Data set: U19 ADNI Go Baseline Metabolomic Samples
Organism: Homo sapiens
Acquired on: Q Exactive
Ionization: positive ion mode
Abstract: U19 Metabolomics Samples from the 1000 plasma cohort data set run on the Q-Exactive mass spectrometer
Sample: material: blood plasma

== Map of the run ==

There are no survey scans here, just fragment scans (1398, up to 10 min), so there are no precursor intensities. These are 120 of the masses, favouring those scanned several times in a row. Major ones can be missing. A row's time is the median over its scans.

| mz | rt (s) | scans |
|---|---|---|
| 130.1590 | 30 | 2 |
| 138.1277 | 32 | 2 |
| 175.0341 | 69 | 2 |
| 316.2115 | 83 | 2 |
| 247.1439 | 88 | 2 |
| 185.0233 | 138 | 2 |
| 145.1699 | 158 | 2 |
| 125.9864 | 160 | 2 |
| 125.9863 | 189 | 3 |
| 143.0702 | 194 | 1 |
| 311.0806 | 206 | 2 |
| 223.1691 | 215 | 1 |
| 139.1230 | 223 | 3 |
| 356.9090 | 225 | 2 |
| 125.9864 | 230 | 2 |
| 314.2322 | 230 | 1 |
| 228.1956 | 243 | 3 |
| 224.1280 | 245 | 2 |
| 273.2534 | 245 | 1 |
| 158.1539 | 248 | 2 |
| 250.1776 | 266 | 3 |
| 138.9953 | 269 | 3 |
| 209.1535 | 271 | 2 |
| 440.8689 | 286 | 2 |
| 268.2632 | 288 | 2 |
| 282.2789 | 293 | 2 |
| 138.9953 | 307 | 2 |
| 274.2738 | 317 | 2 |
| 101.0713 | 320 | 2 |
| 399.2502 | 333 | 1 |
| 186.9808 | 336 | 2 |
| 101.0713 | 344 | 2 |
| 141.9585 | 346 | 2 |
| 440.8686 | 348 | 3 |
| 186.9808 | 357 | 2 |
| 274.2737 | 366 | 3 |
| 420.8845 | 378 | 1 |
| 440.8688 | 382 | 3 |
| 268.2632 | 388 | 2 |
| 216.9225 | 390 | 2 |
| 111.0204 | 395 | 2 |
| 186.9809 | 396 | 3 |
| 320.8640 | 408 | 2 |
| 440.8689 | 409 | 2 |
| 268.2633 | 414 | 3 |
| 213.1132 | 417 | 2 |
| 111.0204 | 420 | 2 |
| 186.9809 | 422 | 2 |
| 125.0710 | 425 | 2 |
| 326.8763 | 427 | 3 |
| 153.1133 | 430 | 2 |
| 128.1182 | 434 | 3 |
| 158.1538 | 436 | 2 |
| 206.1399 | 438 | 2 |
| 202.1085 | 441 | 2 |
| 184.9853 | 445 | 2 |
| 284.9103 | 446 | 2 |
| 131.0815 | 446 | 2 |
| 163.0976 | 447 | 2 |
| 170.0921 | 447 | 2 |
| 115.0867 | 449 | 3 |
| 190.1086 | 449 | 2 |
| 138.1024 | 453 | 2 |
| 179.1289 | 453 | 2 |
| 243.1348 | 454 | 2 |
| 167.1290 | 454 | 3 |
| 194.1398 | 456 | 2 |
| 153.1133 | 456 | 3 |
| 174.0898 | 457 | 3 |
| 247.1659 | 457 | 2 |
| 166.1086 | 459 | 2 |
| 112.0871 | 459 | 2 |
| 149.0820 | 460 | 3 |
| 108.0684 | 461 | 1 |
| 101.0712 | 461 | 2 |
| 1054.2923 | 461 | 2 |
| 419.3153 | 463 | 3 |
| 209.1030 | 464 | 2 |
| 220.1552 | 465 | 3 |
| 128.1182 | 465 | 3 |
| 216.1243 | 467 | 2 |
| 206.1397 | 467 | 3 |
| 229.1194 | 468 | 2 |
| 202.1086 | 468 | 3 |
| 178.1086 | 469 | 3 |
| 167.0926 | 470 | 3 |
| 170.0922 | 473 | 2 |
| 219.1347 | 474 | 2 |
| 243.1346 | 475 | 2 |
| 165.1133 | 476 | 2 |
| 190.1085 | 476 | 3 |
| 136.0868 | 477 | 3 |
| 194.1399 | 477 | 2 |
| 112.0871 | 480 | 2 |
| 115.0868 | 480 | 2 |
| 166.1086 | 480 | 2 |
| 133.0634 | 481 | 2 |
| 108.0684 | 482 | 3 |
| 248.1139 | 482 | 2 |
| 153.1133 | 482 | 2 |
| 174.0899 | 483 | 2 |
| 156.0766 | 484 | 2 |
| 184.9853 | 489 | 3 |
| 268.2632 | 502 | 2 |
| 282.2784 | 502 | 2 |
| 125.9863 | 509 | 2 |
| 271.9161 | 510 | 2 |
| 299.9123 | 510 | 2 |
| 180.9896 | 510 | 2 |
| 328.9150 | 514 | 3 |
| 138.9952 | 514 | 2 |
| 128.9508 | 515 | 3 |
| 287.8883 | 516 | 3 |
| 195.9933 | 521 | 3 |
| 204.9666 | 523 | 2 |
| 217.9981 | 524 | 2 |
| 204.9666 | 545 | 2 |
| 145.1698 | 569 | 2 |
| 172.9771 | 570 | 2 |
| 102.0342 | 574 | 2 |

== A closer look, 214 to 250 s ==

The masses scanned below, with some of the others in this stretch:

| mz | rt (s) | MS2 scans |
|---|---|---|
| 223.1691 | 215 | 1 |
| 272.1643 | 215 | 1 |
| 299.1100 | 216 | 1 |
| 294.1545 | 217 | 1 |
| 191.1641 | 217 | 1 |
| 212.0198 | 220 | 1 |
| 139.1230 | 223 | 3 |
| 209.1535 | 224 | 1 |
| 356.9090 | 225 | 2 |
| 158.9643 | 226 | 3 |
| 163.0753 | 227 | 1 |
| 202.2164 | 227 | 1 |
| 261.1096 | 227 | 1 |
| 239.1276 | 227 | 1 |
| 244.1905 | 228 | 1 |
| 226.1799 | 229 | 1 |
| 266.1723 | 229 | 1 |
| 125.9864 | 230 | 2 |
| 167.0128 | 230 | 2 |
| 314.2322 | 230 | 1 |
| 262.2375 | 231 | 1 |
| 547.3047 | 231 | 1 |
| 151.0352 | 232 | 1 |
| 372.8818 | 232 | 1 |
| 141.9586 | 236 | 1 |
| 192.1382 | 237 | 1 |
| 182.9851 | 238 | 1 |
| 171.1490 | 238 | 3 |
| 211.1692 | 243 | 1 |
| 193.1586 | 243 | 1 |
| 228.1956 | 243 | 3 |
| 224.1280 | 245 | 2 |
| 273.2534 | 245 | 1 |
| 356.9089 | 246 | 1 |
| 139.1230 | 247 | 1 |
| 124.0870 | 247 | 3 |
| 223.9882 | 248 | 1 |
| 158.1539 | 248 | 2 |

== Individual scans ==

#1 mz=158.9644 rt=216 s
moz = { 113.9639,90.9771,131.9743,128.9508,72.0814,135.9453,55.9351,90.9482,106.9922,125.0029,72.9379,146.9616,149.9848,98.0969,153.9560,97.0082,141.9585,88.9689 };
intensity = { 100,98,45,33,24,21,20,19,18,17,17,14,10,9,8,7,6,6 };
Likely salt cluster ion. (p = 0.80)

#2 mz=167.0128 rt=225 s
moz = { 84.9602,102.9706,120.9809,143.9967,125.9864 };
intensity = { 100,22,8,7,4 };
Likely inorganic or metal-containing ion. (p = 0.80)

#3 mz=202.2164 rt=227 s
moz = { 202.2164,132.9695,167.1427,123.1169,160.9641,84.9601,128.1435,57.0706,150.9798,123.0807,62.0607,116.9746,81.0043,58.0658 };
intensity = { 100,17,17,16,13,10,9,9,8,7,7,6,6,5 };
The ion is C12H28NO+. This scan alone may not settle the call.

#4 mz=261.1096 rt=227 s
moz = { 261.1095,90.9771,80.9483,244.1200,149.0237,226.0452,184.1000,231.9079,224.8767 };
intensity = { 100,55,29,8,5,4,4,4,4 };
The ion is C13H18NaO4+. This ion alone may not settle the call.

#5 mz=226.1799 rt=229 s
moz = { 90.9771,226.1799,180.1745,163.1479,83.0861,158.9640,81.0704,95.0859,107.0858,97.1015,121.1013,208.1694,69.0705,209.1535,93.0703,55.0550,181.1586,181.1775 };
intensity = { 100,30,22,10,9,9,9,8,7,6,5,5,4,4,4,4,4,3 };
Ion formula probably C13H24NO2+. Much of the strong signal is not assigned to this ion.

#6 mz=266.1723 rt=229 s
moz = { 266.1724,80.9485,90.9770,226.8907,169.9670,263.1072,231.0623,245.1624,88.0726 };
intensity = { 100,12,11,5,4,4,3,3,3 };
The ion is C13H25NNaO3+. This ion alone may not settle the call.

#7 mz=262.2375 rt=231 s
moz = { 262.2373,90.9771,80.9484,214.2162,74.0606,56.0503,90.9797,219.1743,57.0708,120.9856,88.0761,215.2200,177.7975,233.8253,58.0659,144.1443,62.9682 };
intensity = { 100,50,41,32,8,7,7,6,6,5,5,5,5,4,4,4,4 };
Ion formula probably C14H32NO3+. This scan alone may not settle the call.

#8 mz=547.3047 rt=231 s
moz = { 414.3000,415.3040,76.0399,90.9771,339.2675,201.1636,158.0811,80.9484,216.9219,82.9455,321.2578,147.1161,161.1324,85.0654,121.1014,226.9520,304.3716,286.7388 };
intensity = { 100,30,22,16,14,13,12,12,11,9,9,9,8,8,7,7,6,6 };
Ion formula probably C26H47N2O8S+.

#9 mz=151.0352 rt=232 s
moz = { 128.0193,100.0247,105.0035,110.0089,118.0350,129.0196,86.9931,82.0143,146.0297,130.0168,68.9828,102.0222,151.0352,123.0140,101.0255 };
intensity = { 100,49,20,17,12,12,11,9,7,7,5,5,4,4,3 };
Likely magnesium adduct ion: MgC5H7N2O2+. (p = 0.79)

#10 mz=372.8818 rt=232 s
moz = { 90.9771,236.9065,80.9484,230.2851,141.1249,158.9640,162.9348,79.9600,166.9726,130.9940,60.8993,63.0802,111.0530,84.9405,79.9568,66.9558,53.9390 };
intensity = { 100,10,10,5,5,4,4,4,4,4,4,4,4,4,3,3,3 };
Likely inorganic or metal-containing ion. (p = 0.80)

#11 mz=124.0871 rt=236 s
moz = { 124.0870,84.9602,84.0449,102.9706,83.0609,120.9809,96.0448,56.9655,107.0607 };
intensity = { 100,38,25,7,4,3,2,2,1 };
Ion formula probably C6H10N3+. Possibly formed in the source.

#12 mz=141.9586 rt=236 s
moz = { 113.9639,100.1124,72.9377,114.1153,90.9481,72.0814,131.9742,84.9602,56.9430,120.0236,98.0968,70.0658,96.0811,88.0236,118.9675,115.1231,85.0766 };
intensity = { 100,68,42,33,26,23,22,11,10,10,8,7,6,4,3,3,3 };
Likely inorganic or metal-containing ion. (p = 0.80)

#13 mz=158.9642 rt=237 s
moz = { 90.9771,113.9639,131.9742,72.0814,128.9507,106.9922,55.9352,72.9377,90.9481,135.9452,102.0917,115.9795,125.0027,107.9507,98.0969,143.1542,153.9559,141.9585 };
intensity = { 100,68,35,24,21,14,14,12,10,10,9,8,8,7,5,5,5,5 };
Likely salt cluster ion. (p = 0.80)

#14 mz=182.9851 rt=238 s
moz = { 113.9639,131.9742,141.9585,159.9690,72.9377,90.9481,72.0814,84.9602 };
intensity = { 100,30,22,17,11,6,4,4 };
Likely inorganic or metal-containing ion. (p = 0.80)

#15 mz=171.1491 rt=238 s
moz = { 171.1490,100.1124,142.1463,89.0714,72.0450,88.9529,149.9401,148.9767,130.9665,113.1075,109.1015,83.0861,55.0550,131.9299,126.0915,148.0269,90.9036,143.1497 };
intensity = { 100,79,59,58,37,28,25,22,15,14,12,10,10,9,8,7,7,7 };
C9H19N2O+; most likely C9H18N2O as [M+H]+. No structure assigned. (p = 0.80).
Assigned peaks: 55.0550: C4H7+ | 72.0450: C3H6NO+ | 83.0861: C6H11+ | 89.0714: C3H9N2O+ | 100.1124: C6H14N+ | 109.1015: C8H13+ | 113.1075: C6H13N2+ | 126.0915: C7H12NO+ | 171.1490: C9H19N2O+ (precursor)

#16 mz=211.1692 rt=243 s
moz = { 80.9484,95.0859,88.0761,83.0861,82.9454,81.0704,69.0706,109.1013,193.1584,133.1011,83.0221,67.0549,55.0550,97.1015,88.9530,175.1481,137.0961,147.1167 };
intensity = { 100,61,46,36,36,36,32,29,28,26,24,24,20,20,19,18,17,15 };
C13H23O2+; most likely C13H22O2 as [M+H]+. No structure assigned. (p = 0.71).
Assigned peaks: 55.0550: C4H7+ | 67.0549: C5H7+ | 69.0706: C5H9+ | 81.0704: C6H9+ | 83.0861: C6H11+ | 95.0859: C7H11+ | 97.1015: C7H13+ | 109.1013: C8H13+ | 133.1011: C10H13+ | 137.0961: C9H13O+ | 147.1167: C11H15+ | 175.1481: C13H19+ | 193.1584: C13H21O+

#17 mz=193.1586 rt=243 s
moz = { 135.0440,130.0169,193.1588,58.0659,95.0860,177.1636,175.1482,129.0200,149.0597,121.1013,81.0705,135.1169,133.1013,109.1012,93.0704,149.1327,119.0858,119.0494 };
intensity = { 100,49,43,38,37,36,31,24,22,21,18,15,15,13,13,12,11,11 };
The ion is C13H21O+. Possibly formed in the source.

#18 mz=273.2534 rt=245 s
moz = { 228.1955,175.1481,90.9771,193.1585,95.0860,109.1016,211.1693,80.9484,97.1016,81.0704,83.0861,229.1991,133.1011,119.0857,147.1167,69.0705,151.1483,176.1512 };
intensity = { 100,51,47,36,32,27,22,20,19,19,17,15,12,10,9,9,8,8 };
Neutral losses: C2H7N to 228.1955. Low-mass fragments fit 97.1016 C7H13+, 83.0861 C6H11+. No formula scored well. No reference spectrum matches.

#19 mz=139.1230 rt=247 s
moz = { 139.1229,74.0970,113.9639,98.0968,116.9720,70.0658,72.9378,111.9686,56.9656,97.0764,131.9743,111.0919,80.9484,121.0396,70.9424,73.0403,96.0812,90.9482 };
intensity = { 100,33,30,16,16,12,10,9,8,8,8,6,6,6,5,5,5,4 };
Ion formula probably C8H15N2+. The call may need more than this one scan.

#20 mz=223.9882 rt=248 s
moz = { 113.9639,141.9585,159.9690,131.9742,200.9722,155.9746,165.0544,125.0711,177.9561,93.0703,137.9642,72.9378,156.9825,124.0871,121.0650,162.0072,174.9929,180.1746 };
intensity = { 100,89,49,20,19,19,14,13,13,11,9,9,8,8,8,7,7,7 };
Likely inorganic or metal-containing ion. (p = 0.80)

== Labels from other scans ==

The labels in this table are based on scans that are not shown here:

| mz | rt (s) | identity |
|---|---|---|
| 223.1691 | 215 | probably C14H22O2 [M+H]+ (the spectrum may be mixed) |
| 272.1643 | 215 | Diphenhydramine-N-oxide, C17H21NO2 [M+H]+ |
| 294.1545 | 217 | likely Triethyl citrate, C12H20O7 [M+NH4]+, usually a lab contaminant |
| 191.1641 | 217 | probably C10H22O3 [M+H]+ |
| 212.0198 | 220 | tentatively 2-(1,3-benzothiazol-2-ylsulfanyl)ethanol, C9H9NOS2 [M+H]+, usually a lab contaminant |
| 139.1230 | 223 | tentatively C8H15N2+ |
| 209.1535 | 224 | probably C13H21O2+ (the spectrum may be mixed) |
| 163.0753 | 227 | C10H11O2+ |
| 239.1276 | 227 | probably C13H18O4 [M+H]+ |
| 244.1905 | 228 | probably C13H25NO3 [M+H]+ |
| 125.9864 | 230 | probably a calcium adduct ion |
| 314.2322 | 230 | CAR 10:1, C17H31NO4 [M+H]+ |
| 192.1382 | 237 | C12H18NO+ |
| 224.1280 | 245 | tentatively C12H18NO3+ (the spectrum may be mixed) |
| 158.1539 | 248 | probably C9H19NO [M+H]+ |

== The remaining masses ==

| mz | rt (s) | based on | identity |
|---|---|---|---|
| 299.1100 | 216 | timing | probably [M+Na]+ of the molecule that gives 294.1545 (likely Triethyl citrate), usually a lab contaminant |
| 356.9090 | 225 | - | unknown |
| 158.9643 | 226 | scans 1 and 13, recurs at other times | probably a salt cluster ion (perhaps background, or a peak's tail) |
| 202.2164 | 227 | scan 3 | probably C12H28NO+ |
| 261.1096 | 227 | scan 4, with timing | probably [M+Na]+ of the molecule that gives 239.1276 (C13H18O4) |
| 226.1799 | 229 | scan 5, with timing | probably [M+H-H2O]+ of the molecule that gives 244.1905 (C13H25NO3) |
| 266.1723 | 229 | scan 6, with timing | probably [M+Na]+ of the molecule that gives 244.1905 (C13H25NO3) |
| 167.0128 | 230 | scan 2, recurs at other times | probably an inorganic or metal-containing ion (perhaps background, or a peak's tail) |
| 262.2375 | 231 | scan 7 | tentatively C14H32NO3+ |
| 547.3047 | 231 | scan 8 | tentatively C26H47N2O8S+ |
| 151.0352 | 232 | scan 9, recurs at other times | probably a magnesium adduct ion (perhaps background, or a peak's tail) |
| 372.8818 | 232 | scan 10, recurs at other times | probably an inorganic or metal-containing ion (perhaps background, or a peak's tail) |
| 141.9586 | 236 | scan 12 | probably an inorganic or metal-containing ion |
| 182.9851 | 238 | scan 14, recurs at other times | probably an inorganic or metal-containing ion (perhaps background, or a peak's tail) |
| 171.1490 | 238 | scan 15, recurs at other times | probably C9H18N2O [M+H]+ (perhaps background, or a peak's tail) |
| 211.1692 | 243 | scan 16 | probably C13H22O2 [M+H]+ |
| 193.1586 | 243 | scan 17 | probably C13H21O+ |
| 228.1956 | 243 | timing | probably [M+NH4]+ of the molecule that gives 211.1692 (C13H22O2) |
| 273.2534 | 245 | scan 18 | unknown |
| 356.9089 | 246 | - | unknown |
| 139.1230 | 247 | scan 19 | tentatively C8H15N2+ |
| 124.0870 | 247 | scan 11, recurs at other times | tentatively C6H10N3+ (perhaps background, or a peak's tail) |
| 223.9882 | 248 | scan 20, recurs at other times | probably an inorganic or metal-containing ion (perhaps background, or a peak's tail) |

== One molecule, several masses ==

- At 217 s, 2 masses probably come from one molecule, likely Triethyl citrate (C12H20O7), usually a lab contaminant: 294.1545 [M+NH4]+ and 299.1100 [M+Na]+.
- At 227 s, 2 masses probably come from one molecule, C13H18O4: 239.1276 [M+H]+ and 261.1096 [M+Na]+.
- At 228 s, 3 masses probably come from one molecule, C13H25NO3: 244.1905 [M+H]+, 266.1723 [M+Na]+ and 226.1799 [M+H-H2O]+.
- At 243 s, 2 masses probably come from one molecule, C13H22O2: 211.1692 [M+H]+ and 228.1956 [M+NH4]+.